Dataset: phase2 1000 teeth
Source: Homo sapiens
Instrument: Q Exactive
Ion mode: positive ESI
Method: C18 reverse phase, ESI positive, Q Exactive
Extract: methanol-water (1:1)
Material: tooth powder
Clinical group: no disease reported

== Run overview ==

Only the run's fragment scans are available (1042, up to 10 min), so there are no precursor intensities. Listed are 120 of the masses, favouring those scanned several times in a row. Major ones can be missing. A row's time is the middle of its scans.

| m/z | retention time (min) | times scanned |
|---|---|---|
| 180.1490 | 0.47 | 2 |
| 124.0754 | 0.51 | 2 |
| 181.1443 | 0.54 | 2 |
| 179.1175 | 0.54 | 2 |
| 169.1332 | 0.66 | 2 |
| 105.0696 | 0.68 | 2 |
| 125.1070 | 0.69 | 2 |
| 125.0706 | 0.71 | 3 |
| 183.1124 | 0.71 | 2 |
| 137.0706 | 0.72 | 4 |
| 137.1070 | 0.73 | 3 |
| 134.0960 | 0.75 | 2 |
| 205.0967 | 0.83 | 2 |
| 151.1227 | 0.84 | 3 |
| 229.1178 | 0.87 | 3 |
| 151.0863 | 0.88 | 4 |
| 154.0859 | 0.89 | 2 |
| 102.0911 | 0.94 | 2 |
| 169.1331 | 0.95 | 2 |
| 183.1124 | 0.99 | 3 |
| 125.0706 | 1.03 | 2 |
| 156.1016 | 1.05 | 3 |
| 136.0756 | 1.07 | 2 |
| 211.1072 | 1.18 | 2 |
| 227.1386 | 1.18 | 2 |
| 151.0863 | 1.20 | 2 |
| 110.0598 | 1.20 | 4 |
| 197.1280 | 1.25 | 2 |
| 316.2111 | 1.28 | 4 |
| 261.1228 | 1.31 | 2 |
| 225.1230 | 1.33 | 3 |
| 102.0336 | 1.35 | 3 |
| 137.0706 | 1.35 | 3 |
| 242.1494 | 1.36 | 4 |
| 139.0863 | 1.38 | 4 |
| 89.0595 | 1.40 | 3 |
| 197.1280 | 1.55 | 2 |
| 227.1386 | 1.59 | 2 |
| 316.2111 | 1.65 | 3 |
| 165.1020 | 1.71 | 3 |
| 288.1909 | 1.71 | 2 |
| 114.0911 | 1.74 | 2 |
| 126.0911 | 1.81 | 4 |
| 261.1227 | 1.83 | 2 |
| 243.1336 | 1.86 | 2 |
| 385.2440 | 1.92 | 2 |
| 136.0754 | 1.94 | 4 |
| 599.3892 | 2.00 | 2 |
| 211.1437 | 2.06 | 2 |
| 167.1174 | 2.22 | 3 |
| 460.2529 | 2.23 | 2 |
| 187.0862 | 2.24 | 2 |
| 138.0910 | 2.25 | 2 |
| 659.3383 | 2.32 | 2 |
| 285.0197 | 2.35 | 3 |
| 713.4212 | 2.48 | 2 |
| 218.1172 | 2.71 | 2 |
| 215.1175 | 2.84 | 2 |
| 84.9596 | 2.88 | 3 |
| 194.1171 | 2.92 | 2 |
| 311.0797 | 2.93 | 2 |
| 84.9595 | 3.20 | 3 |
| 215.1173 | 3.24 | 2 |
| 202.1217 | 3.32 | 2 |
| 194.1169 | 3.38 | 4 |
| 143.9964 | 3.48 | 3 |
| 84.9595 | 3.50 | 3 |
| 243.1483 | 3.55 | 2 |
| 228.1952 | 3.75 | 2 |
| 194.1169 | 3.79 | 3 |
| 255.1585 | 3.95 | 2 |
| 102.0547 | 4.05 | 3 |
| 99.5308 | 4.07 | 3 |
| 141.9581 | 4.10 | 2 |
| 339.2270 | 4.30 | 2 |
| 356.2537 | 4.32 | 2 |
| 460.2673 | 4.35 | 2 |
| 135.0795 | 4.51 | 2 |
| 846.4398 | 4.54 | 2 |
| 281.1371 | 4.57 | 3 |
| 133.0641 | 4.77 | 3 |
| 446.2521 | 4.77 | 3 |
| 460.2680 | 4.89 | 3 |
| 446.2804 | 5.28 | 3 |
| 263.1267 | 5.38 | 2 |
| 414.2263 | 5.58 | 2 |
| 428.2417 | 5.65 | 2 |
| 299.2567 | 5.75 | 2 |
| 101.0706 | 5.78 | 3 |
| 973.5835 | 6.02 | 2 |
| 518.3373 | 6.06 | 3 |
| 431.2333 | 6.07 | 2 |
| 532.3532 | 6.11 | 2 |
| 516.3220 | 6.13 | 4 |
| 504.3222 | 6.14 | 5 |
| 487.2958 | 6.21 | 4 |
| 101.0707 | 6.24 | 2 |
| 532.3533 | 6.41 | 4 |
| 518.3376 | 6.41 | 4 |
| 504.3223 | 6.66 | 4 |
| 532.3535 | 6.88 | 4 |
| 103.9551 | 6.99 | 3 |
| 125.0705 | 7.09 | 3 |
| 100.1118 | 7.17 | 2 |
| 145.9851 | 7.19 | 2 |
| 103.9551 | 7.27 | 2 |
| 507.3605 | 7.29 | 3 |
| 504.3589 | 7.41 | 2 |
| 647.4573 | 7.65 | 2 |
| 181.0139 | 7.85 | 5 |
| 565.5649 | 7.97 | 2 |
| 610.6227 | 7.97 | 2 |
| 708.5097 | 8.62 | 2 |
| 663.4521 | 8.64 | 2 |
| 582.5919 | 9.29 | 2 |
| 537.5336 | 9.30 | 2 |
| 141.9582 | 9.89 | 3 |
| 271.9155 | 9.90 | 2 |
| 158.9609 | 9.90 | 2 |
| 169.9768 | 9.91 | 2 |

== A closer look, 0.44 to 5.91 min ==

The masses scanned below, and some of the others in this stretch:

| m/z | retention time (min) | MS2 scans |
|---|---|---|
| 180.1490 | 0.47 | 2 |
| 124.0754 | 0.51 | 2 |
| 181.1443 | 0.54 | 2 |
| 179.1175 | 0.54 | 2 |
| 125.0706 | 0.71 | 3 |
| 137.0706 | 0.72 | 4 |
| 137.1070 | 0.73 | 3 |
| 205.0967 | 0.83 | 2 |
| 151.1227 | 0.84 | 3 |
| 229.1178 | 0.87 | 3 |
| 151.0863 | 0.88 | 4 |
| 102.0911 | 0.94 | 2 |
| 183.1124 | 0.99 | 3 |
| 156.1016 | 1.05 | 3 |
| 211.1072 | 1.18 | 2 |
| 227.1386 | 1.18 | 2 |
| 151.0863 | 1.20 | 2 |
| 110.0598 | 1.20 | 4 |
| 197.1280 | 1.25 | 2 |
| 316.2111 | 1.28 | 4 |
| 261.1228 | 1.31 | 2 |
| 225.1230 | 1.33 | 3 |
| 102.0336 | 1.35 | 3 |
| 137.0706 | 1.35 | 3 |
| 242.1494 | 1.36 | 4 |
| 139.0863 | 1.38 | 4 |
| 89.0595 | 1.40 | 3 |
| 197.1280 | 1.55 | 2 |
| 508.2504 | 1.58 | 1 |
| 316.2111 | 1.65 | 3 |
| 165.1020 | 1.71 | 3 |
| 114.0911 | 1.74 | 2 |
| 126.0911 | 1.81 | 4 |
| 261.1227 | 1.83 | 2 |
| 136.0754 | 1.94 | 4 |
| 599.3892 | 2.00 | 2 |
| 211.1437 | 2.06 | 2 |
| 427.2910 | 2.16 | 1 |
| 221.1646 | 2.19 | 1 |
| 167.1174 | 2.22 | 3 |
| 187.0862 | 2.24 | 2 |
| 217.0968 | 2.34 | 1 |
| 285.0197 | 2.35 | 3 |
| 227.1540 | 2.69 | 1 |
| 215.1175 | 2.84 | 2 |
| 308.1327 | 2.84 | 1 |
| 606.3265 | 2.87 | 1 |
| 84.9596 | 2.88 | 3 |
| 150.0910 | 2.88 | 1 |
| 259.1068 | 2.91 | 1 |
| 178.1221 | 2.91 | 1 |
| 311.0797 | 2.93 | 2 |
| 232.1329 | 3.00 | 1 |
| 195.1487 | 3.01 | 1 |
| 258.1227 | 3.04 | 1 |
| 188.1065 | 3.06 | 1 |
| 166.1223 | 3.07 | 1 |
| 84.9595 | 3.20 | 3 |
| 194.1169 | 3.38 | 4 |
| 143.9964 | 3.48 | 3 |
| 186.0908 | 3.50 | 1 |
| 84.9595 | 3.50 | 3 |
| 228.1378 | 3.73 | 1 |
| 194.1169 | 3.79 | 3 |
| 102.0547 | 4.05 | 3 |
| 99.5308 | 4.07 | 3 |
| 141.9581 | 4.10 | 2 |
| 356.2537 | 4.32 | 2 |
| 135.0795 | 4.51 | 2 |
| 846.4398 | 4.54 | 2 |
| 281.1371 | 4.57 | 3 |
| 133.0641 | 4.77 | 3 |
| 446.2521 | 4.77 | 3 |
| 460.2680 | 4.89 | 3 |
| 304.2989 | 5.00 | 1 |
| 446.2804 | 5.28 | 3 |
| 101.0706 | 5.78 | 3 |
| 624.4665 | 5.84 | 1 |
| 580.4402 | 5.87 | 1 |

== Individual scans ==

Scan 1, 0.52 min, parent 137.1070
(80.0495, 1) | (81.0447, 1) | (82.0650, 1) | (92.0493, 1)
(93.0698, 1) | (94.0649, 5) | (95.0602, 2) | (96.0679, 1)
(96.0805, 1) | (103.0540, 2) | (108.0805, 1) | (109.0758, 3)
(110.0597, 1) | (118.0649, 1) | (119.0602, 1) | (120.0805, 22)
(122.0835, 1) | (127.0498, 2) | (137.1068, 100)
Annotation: The ion is C8H13N2+. Confidence 1.00.
Peak assignments:
94.0649 C6H8N+
95.0602 C5H7N2+
108.0805 C7H10N+
109.0758 C6H9N2+
120.0805 C8H10N+
137.1068 C8H13N2+ (precursor)
Chance of each structure for C8H12N2 [M+H]+:
0.11 4-(2-aminoethyl)aniline, NCCc1ccc(N)cc1
0.89 not listed

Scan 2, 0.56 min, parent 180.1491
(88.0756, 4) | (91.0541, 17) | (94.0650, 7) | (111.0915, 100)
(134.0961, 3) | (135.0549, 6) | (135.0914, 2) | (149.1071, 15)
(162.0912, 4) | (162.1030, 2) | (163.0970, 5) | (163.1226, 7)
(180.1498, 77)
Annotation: The ion is C10H18N3+. Confidence 0.99.
Peak assignments:
91.0541 C7H7+
94.0650 C6H8N+
111.0915 C6H11N2+
149.1071 C9H13N2+
163.1226 C10H15N2+
180.1498 C10H18N3+ (precursor)

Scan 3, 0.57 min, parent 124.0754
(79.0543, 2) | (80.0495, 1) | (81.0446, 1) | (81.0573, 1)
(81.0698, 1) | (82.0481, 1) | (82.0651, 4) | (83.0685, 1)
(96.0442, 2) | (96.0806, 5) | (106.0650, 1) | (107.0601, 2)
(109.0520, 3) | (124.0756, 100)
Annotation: The ion is C7H10NO+. Confidence 0.99.
Peak assignments:
79.0543 C6H7+
80.0495 C5H6N+
81.0698 C6H9+
82.0651 C5H8N+
96.0442 C5H6NO+
96.0806 C6H10N+
106.0650 C7H8N+
109.0520 C6H7NO+•
124.0756 C7H10NO+ (precursor)

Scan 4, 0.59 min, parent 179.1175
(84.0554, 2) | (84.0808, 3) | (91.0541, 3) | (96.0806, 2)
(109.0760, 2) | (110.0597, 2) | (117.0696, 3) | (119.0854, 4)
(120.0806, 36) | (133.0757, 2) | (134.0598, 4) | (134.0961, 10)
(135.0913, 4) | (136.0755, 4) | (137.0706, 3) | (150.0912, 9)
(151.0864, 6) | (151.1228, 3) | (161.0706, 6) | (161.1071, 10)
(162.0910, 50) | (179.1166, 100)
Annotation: The ion is C10H15N2O+. Confidence 0.99.
Peak assignments:
84.0808 C5H10N+
91.0541 C7H7+
109.0760 C6H9N2+
110.0597 C6H8NO+
117.0696 C9H9+
119.0854 C9H11+
120.0806 C8H10N+
134.0598 C8H8NO+
134.0961 C9H12N+
135.0913 C8H11N2+
136.0755 C8H10NO+
137.0706 C7H9N2O+
150.0912 C9H12NO+
151.0864 C8H11N2O+
151.1228 C9H15N2+
161.1071 C10H13N2+
162.0910 C10H12NO+
179.1166 C10H15N2O+ (precursor)

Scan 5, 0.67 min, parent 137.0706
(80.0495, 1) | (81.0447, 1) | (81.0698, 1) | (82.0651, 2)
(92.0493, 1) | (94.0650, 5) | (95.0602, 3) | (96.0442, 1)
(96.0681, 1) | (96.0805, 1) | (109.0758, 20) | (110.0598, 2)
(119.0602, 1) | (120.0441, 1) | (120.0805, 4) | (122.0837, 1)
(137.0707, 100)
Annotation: The ion is C7H9N2O+. Confidence 1.00.
Peak assignments:
80.0495 C5H6N+
81.0447 C4H5N2+
81.0698 C6H9+
82.0651 C5H8N+
92.0493 C6H6N+
94.0650 C6H8N+
95.0602 C5H7N2+
96.0442 C5H6NO+
109.0758 C6H9N2+
110.0598 C6H8NO+
119.0602 C7H7N2+
120.0441 C7H6NO+
137.0707 C7H9N2O+ (precursor)

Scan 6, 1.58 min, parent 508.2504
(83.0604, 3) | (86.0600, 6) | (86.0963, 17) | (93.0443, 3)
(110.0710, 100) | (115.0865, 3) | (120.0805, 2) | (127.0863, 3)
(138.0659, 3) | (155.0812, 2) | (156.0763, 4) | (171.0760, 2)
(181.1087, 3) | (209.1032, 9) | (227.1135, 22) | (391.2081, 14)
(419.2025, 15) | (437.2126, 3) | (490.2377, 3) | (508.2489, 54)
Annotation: Ion C22H34N7O7+, likely [M+H]+ of C22H33N7O7; structure open. Confidence 0.95.
Peak assignments:
86.0600 C4H8NO+
86.0963 C5H12N+
110.0710 C5H8N3+
156.0763 C6H10N3O2+
209.1032 C9H13N4O2+
227.1135 C9H15N4O3+
391.2081 C18H27N6O4+
419.2025 C19H27N6O5+
508.2489 C22H34N7O7+ (precursor)
Chance of each structure for C22H33N7O7 [M+H]+:
0.21 CCC(C)C(NC(=O)CNC(=O)C1CCC(=O)N1)C(=O)NC(Cc1cnc[nH]1)C(=O)NC(C)C(=O)O (in silico)
0.79 not listed

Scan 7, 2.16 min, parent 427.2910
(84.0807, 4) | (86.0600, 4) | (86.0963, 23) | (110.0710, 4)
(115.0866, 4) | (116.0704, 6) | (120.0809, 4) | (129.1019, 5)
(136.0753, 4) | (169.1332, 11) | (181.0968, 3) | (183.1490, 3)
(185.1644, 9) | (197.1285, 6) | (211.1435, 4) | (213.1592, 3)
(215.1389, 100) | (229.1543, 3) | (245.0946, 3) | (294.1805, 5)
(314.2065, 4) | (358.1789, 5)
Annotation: Ion C21H39N4O5+, likely [M+H]+ of C21H38N4O5; structure open. Confidence 0.95.
Peak assignments:
86.0600 C4H8NO+
86.0963 C5H12N+
115.0866 C5H11N2O+
116.0704 C5H10NO2+
120.0809 C8H10N+
129.1019 C6H13N2O+
136.0753 C8H10NO+
169.1332 C9H17N2O+
185.1644 C10H21N2O+
197.1285 C10H17N2O2+
215.1389 C10H19N2O3+
294.1805 C15H24N3O3+

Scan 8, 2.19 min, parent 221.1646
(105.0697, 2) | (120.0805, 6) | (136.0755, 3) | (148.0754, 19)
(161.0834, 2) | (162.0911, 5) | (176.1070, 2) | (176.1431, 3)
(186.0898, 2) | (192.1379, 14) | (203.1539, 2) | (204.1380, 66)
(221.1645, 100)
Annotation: Ion C13H21N2O+, likely [M+H]+ of C13H20N2O; structure open. Confidence 0.88.
Peak assignments:
120.0805 C8H10N+
136.0755 C8H10NO+
148.0754 C9H10NO+
162.0911 C10H12NO+
176.1431 C12H18N+
192.1379 C12H18NO+
204.1380 C13H18NO+
221.1645 C13H21N2O+ (precursor)

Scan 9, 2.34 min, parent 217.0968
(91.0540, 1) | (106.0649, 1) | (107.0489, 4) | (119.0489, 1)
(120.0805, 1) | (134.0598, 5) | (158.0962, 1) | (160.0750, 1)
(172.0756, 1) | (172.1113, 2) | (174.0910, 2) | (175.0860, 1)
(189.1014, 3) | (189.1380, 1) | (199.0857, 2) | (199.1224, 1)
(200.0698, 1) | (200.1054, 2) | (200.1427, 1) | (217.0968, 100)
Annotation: The ion is C12H13N2O2+. Confidence 0.97.
Peak assignments:
91.0540 C7H7+
106.0649 C7H8N+
107.0489 C7H7O+
119.0489 C8H7O+
120.0805 C8H10N+
134.0598 C8H8NO+
158.0962 C11H12N+
160.0750 C10H10NO+
172.0756 C11H10NO+
174.0910 C11H12NO+
175.0860 C10H11N2O+
189.1014 C11H13N2O+
199.0857 C12H11N2O+
200.0698 C12H10NO2+
217.0968 C12H13N2O2+ (precursor)

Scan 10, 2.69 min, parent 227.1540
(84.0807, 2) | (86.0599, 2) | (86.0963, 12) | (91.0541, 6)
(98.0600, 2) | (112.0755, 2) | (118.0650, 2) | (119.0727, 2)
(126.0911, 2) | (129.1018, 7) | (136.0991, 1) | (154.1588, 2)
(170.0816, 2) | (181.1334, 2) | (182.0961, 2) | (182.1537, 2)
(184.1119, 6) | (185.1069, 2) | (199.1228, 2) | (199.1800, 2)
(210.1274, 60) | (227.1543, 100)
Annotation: Ion C15H19N2+, likely [M+H]+ of C15H18N2; structure open. Confidence 0.86.
Peak assignments:
86.0963 C5H12N+
91.0541 C7H7+
118.0650 C8H8N+
184.1119 C13H14N+
210.1274 C15H16N+
227.1543 C15H19N2+ (precursor)
Chance of each structure for C15H18N2 [M+H]+:
0.35 Pirlindole, Cc1ccc2c(c1)c1c3n2CCNC3CCC1
0.11 c1cc2c3c(c1)c1c(n3CCNC2)CCCC1
0.54 not listed

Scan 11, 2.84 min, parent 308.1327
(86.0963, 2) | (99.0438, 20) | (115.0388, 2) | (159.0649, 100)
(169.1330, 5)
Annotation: Ion C12H22NO8+, likely [M+NH4]+ of C12H18O8; structure open. Confidence 0.99.
Peak assignments:
99.0438 C5H7O2+
159.0649 C7H11O4+
Chance of each structure for C12H18O8 [M+NH4]+:
0.11 2,3-diacetyloxypropyl 2-acetyloxypropanoate, CC(=O)OCC(COC(=O)C(C)OC(C)=O)OC(C)=O
0.08 2-(3-acetyloxypropanoyloxy)ethyl 3-acetyloxypropanoate, CC(=O)OCCC(=O)OCCOC(=O)CCOC(C)=O
0.03 CC(=O)OCC(COC(C)=O)OC(=O)C(C)OC(C)=O (in silico)
0.03 5-(1,3-diacetyloxypropan-2-yloxy)-5-oxopentanoic acid, CC(=O)OCC(COC(C)=O)OC(=O)CCCC(=O)O
0.75 not listed

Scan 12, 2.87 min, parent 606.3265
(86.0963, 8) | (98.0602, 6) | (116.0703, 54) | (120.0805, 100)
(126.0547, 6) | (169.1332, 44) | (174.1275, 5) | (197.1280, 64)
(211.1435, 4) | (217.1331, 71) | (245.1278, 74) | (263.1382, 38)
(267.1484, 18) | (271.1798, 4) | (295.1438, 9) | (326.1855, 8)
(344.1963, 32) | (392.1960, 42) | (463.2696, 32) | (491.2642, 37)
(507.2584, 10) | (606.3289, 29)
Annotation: Ion C33H44N5O6+, likely [M+H]+ of C33H43N5O6; structure open. Confidence 1.00.
Peak assignments:
86.0963 C5H12N+
98.0602 C5H8NO+
116.0703 C5H10NO2+
120.0805 C8H10N+
126.0547 C6H8NO2+
169.1332 C9H17N2O+
174.1275 C12H16N+
197.1280 C10H17N2O2+
211.1435 C11H19N2O2+
217.1331 C13H17N2O+
245.1278 C14H17N2O2+
263.1382 C14H19N2O3+
267.1484 C17H19N2O+
271.1798 C17H23N2O+
295.1438 C18H19N2O2+
326.1855 C19H24N3O2+
344.1963 C19H26N3O3+
392.1960 C23H26N3O3+
463.2696 C27H35N4O3+
491.2642 C28H35N4O4+
507.2584 C28H35N4O5+
606.3289 C33H44N5O6+ (precursor)
Chance of each structure for C33H43N5O6 [M+H]+:
0.22 CC(C)C(N)C(=O)N1CCCC1C(=O)NC(Cc1ccccc1)C(=O)NC(Cc1ccccc1)C(=O)N1CCCC1C(=O)O (in silico)
0.78 not listed

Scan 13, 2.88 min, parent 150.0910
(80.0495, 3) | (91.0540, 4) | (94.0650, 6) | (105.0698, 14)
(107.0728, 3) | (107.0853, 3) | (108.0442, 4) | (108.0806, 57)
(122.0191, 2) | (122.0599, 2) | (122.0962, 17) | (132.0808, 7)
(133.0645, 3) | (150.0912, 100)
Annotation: The ion is C9H12NO+. Confidence 0.99.
Peak assignments:
80.0495 C5H6N+
91.0540 C7H7+
94.0650 C6H8N+
105.0698 C8H9+
107.0853 C8H11+
108.0442 C6H6NO+
108.0806 C7H10N+
122.0599 C7H8NO+
122.0962 C8H12N+
132.0808 C9H10N+
133.0645 C9H9O+
150.0912 C9H12NO+ (precursor)

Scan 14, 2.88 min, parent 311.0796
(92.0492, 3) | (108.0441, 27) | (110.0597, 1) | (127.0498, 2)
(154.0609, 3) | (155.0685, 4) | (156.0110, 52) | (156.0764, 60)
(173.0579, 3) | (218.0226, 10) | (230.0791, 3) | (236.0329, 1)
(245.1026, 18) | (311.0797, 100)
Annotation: [M+H]+ of Sulfadimethoxine (C12H14N4O4S); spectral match. COc1cc(NS(=O)(=O)c2ccc(N)cc2)nc(OC)n1.
Peak assignments:
92.0492 C6H6N+
108.0441 C6H6NO+
110.0597 C6H8NO+
127.0498 C5H7N2O2+
154.0609 C6H8N3O2+
156.0110 C6H6NO2S+
156.0764 C6H10N3O2+
218.0226 C6H8N3O4S+
245.1026 C12H13N4O2+
311.0797 C12H15N4O4S+ (precursor)

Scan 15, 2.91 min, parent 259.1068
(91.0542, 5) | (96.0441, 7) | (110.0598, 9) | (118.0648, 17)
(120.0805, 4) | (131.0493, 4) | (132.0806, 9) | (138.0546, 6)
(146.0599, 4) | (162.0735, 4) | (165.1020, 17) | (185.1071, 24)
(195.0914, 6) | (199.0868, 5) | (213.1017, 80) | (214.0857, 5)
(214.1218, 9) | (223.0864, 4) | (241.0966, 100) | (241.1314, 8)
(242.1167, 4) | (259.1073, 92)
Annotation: The ion is C14H15N2O3+. Confidence 1.00.
Peak assignments:
91.0542 C7H7+
96.0441 C5H6NO+
110.0598 C6H8NO+
118.0648 C8H8N+
131.0493 C9H7O+
132.0806 C9H10N+
138.0546 C7H8NO2+
146.0599 C9H8NO+
185.1071 C12H13N2+
195.0914 C13H11N2+
199.0868 C12H11N2O+
213.1017 C13H13N2O+
214.0857 C13H12NO2+
241.0966 C14H13N2O2+
259.1073 C14H15N2O3+ (precursor)

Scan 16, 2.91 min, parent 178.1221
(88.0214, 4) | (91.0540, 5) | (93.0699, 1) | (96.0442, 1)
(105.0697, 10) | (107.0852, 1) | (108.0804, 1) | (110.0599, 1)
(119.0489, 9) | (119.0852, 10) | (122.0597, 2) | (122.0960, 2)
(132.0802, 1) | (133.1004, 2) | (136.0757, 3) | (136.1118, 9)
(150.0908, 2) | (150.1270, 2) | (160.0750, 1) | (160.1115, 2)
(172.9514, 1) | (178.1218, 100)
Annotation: Ion C11H16NO+, likely [M+H]+ of C11H15NO; structure open. Confidence 0.87.
Peak assignments:
91.0540 C7H7+
93.0699 C7H9+
96.0442 C5H6NO+
105.0697 C8H9+
107.0852 C8H11+
108.0804 C7H10N+
110.0599 C6H8NO+
119.0489 C8H7O+
119.0852 C9H11+
122.0597 C7H8NO+
122.0960 C8H12N+
132.0802 C9H10N+
133.1004 C10H13+
136.0757 C8H10NO+
136.1118 C9H14N+
150.0908 C9H12NO+
150.1270 C10H16N+
160.1115 C11H14N+
178.1218 C11H16NO+ (precursor)

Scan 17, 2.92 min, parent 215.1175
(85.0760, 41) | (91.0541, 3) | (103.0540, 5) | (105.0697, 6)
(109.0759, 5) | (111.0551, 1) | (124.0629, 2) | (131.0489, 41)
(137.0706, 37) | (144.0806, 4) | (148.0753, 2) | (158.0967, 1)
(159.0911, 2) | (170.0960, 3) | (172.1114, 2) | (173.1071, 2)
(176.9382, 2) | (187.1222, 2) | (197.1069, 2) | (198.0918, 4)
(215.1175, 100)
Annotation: Ion C13H15N2O+, likely [M+H]+ of C13H14N2O; structure open. Confidence 0.86.
Peak assignments:
85.0760 C4H9N2+
91.0541 C7H7+
103.0540 C8H7+
105.0697 C8H9+
109.0759 C6H9N2+
131.0489 C9H7O+
137.0706 C7H9N2O+
144.0806 C10H10N+
148.0753 C9H10NO+
159.0911 C10H11N2+
170.0960 C12H12N+
172.1114 C12H14N+
173.1071 C11H13N2+
187.1222 C12H15N2+
197.1069 C13H13N2+
198.0918 C13H12NO+
215.1175 C13H15N2O+ (precursor)

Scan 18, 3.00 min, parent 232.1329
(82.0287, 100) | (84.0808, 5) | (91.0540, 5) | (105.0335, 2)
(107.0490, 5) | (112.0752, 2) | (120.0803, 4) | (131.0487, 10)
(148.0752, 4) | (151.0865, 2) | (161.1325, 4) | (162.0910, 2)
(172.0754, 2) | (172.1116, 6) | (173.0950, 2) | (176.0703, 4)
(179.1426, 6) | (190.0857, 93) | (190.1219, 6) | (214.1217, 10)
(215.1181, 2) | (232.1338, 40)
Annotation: The ion is C14H18NO2+. Confidence 0.99.
Peak assignments:
82.0287 C4H4NO+
84.0808 C5H10N+
91.0540 C7H7+
107.0490 C7H7O+
131.0487 C9H7O+
148.0752 C9H10NO+
172.1116 C12H14N+
176.0703 C10H10NO2+
190.0857 C11H12NO2+
190.1219 C12H16NO+
214.1217 C14H16NO+
232.1338 C14H18NO2+ (precursor)

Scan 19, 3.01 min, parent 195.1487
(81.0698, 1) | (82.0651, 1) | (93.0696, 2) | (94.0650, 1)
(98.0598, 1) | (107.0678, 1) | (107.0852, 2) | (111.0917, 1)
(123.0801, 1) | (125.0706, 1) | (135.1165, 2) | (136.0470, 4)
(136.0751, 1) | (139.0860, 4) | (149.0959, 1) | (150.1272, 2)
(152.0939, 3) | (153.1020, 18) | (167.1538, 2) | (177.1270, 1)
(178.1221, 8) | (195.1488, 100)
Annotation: The ion is C11H19N2O+. Confidence 0.98.
Peak assignments:
81.0698 C6H9+
82.0651 C5H8N+
93.0696 C7H9+
94.0650 C6H8N+
98.0598 C5H8NO+
107.0852 C8H11+
111.0917 C6H11N2+
123.0801 C8H11O+
125.0706 C6H9N2O+
135.1165 C10H15+
136.0751 C8H10NO+
139.0860 C7H11N2O+
149.0959 C10H13O+
150.1272 C10H16N+
152.0939 C8H12N2O+•
153.1020 C8H13N2O+
167.1538 C10H19N2+
178.1221 C11H16NO+
195.1488 C11H19N2O+ (precursor)

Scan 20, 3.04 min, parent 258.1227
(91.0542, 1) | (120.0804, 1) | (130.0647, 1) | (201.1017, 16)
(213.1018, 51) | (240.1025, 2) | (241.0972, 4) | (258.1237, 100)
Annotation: The ion is C14H16N3O2+. Confidence 0.99.
Peak assignments:
201.1017 C12H13N2O+
213.1018 C13H13N2O+
241.0972 C14H13N2O2+
258.1237 C14H16N3O2+ (precursor)

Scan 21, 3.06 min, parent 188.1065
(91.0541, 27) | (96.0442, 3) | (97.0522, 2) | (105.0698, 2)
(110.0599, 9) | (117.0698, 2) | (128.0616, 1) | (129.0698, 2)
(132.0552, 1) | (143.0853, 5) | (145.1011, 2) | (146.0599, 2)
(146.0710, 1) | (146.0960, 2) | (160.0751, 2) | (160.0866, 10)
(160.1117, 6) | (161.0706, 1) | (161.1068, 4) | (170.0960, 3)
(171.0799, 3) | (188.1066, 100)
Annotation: The ion is C12H14NO+. Confidence 0.99.
Peak assignments:
91.0541 C7H7+
96.0442 C5H6NO+
105.0698 C8H9+
110.0599 C6H8NO+
117.0698 C9H9+
129.0698 C10H9+
143.0853 C11H11+
145.1011 C11H13+
146.0599 C9H8NO+
146.0960 C10H12N+
160.0751 C10H10NO+
160.1117 C11H14N+
170.0960 C12H12N+
171.0799 C12H11O+
188.1066 C12H14NO+ (precursor)

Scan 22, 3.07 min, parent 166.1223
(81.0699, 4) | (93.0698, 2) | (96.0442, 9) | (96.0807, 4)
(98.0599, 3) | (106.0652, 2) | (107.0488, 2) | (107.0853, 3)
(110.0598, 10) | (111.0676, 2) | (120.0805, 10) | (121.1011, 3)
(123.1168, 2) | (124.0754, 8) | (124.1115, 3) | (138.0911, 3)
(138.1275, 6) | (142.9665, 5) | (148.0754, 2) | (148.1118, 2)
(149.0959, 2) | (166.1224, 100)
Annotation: The ion is C10H16NO+. Confidence 0.99.
Peak assignments:
81.0699 C6H9+
93.0698 C7H9+
96.0442 C5H6NO+
96.0807 C6H10N+
98.0599 C5H8NO+
106.0652 C7H8N+
107.0488 C7H7O+
107.0853 C8H11+
110.0598 C6H8NO+
120.0805 C8H10N+
121.1011 C9H13+
123.1168 C9H15+
124.0754 C7H10NO+
124.1115 C8H14N+
138.0911 C8H12NO+
138.1275 C9H16N+
148.1118 C10H14N+
149.0959 C10H13O+
166.1224 C10H16NO+ (precursor)

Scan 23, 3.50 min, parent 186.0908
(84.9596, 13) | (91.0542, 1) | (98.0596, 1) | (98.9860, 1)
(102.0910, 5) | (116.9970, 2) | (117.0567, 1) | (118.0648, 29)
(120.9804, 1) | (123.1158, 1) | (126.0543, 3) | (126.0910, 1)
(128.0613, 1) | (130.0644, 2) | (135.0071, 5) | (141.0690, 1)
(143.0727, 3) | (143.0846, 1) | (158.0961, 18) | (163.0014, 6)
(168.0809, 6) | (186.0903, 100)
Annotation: The ion is C12H12NO+. Confidence 0.99.
Peak assignments:
91.0542 C7H7+
98.0596 C5H8NO+
118.0648 C8H8N+
130.0644 C9H8N+
141.0690 C11H9+
143.0727 C10H9N+•
143.0846 C11H11+
158.0961 C11H12N+
168.0809 C12H10N+
186.0903 C12H12NO+ (precursor)
Chance of each structure for C12H11NO [M+H]+:
0.16 N-(2-ethynylphenyl)cyclopropanecarboxamide, C#Cc1ccccc1NC(=O)C1CC1
0.09 N-(2-ethynylphenyl)but-2-enamide, C#Cc1ccccc1NC(=O)C=CC
0.75 not listed

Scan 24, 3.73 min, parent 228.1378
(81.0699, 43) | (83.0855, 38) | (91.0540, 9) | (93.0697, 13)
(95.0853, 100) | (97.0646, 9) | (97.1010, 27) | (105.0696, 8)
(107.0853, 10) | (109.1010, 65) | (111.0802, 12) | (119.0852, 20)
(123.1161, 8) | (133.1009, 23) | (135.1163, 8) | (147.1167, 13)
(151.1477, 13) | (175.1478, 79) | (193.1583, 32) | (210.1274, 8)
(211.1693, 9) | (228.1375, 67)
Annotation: The ion is C15H18NO+. Confidence 0.97.
Peak assignments:
81.0699 C6H9+
83.0855 C6H11+
91.0540 C7H7+
93.0697 C7H9+
95.0853 C7H11+
97.0646 C6H9O+
97.1010 C7H13+
105.0696 C8H9+
107.0853 C8H11+
109.1010 C8H13+
111.0802 C7H11O+
119.0852 C9H11+
123.1161 C9H15+
133.1009 C10H13+
135.1163 C10H15+
147.1167 C11H15+
210.1274 C15H16N+
228.1375 C15H18NO+ (precursor)

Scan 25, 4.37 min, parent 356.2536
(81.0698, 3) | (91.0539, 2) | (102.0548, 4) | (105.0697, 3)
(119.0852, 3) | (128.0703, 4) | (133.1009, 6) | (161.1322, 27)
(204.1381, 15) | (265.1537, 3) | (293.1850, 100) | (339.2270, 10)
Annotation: Ion C18H34N3O4+, likely [M+NH4]+ of C18H30N2O4; structure open. Confidence 0.71.
Peak assignments:
128.0703 C6H10NO2+
133.1009 C10H13+
161.1322 C12H17+
293.1850 C16H25N2O3+
339.2270 C18H31N2O4+

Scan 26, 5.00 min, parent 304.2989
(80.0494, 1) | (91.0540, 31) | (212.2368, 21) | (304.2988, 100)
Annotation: The ion is C21H38N+. Confidence 1.00.
Peak assignments:
80.0494 C5H6N+
91.0540 C7H7+
212.2368 C14H30N+
304.2988 C21H38N+ (precursor)

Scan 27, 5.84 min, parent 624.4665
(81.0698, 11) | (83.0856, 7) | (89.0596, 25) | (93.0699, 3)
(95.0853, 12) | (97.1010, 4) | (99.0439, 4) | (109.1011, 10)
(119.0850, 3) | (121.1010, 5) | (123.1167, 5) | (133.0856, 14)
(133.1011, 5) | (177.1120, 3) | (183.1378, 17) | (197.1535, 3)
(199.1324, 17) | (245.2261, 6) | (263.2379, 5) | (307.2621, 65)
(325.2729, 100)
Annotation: Ion C32H66NO10+, likely [M+NH4]+ of C32H62O10; structure open. Confidence 0.99.
Peak assignments:
81.0698 C6H9+
83.0856 C6H11+
89.0596 C4H9O2+
95.0853 C7H11+
99.0439 C5H7O2+
109.1011 C8H13+
121.1010 C9H13+
123.1167 C9H15+
133.0856 C6H13O3+
133.1011 C10H13+
183.1378 C11H19O2+
199.1324 C11H19O3+
245.2261 C18H29+
307.2621 C20H35O2+
325.2729 C20H37O3+

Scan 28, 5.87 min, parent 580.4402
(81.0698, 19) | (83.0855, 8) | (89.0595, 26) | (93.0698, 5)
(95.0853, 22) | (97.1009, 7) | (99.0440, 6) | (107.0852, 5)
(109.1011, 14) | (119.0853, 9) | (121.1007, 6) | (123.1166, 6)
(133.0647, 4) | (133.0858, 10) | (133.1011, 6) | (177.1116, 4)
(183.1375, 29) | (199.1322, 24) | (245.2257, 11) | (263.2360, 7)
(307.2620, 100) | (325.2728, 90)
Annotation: Ion C30H62NO9+, likely [M+NH4]+ of C30H58O9; structure open. Confidence 0.96.
Peak assignments:
81.0698 C6H9+
83.0855 C6H11+
89.0595 C4H9O2+
93.0698 C7H9+
95.0853 C7H11+
97.1009 C7H13+
99.0440 C5H7O2+
107.0852 C8H11+
109.1011 C8H13+
119.0853 C9H11+
121.1007 C9H13+
123.1166 C9H15+
133.0647 C9H9O+
133.0858 C6H13O3+
133.1011 C10H13+
177.1116 C8H17O4+
183.1375 C11H19O2+
199.1322 C11H19O3+
245.2257 C18H29+
263.2360 C18H31O+
307.2620 C20H35O2+
Chance of each structure for C30H58O9 [M+NH4]+:
0.09 CCCCCCC(O)CC=CCCCCCCCC(=O)OCCOCCOCCOCCOCCOCCO (in silico)
0.03 CCCCCCCCC1OC1CCCCCCCC(=O)OCCOCCOCCOCCOCCOCCO (in silico)
0.88 not listed

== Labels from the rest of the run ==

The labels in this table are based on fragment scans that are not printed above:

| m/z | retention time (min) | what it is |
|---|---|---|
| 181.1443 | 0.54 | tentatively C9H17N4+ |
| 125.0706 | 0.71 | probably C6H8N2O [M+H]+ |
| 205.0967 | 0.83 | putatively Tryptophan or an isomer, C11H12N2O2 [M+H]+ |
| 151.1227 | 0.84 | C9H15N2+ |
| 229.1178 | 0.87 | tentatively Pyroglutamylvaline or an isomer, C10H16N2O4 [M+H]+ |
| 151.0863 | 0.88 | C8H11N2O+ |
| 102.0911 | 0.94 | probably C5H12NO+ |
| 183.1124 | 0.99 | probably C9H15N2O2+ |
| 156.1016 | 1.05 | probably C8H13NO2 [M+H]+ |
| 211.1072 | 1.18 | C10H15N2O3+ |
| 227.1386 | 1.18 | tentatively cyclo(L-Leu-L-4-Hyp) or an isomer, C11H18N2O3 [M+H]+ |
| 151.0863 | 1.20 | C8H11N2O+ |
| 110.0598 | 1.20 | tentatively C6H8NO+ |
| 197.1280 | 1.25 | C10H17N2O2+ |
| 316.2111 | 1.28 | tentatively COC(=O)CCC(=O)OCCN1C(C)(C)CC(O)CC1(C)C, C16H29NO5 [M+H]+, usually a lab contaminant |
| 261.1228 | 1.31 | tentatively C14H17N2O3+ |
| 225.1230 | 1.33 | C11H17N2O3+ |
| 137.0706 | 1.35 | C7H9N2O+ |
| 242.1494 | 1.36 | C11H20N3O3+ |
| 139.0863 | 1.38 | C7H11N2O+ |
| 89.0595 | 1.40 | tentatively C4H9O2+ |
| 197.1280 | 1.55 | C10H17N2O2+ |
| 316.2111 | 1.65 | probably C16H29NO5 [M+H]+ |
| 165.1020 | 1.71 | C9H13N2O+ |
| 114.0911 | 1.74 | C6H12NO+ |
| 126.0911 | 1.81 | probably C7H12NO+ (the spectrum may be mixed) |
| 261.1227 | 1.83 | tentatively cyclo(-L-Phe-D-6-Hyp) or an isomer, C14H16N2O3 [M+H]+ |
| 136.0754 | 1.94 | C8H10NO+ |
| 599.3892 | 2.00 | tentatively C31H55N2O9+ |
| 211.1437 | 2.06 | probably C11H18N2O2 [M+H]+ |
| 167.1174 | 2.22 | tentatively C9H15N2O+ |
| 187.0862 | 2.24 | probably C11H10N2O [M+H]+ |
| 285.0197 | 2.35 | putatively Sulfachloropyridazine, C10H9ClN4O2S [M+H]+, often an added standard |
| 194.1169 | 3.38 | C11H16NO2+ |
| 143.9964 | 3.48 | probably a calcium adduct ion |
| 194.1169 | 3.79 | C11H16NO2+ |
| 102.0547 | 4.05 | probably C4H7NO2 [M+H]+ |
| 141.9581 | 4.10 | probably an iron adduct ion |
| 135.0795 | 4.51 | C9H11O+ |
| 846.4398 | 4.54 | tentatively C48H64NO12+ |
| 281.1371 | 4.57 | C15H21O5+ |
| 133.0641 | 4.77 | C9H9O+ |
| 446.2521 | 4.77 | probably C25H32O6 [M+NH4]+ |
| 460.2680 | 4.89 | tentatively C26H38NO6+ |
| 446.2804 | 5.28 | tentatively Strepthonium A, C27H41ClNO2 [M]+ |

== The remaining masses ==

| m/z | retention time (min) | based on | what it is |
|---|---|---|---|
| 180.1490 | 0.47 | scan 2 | C10H18N3+ |
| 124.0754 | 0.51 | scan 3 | C7H10NO+ |
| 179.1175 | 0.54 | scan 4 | C10H15N2O+ |
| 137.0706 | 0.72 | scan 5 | C7H9N2O+ |
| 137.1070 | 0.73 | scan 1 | C8H13N2+ |
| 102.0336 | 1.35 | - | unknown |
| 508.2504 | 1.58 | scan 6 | probably C22H33N7O7 [M+H]+ |
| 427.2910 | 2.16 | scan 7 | probably C21H38N4O5 [M+H]+ |
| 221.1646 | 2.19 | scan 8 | probably C13H20N2O [M+H]+ |
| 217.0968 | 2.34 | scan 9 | C12H13N2O2+ |
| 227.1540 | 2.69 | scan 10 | probably C15H18N2 [M+H]+ |
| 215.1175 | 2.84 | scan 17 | probably C13H14N2O [M+H]+ |
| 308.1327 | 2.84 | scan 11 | probably C12H18O8 [M+NH4]+ |
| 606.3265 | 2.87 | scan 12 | probably C33H43N5O6 [M+H]+ |
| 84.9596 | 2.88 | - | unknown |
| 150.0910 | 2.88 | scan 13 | C9H12NO+ |
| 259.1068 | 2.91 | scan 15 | C14H15N2O3+ |
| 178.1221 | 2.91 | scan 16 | probably C11H15NO [M+H]+ |
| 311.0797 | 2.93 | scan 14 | putatively Sulfadimethoxine, C12H14N4O4S [M+H]+, often an added standard |
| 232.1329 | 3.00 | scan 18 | C14H18NO2+ |
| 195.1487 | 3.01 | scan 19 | C11H19N2O+ |
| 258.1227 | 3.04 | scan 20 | C14H16N3O2+ |
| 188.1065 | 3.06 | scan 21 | C12H14NO+ |
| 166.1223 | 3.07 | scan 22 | C10H16NO+ |
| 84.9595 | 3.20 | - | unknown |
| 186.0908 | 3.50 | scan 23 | C12H12NO+ |
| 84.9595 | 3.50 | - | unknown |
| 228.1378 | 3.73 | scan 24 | C15H18NO+ |
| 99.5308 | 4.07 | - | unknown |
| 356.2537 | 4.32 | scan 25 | probably C18H30N2O4 [M+NH4]+ |
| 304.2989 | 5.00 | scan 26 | C21H38N+ |
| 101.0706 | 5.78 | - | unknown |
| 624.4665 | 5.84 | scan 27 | probably C32H62O10 [M+NH4]+, in a PEG-type series, so probably a contaminant |
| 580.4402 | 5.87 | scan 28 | probably C30H58O9 [M+NH4]+, in a PEG-type series, so probably a contaminant |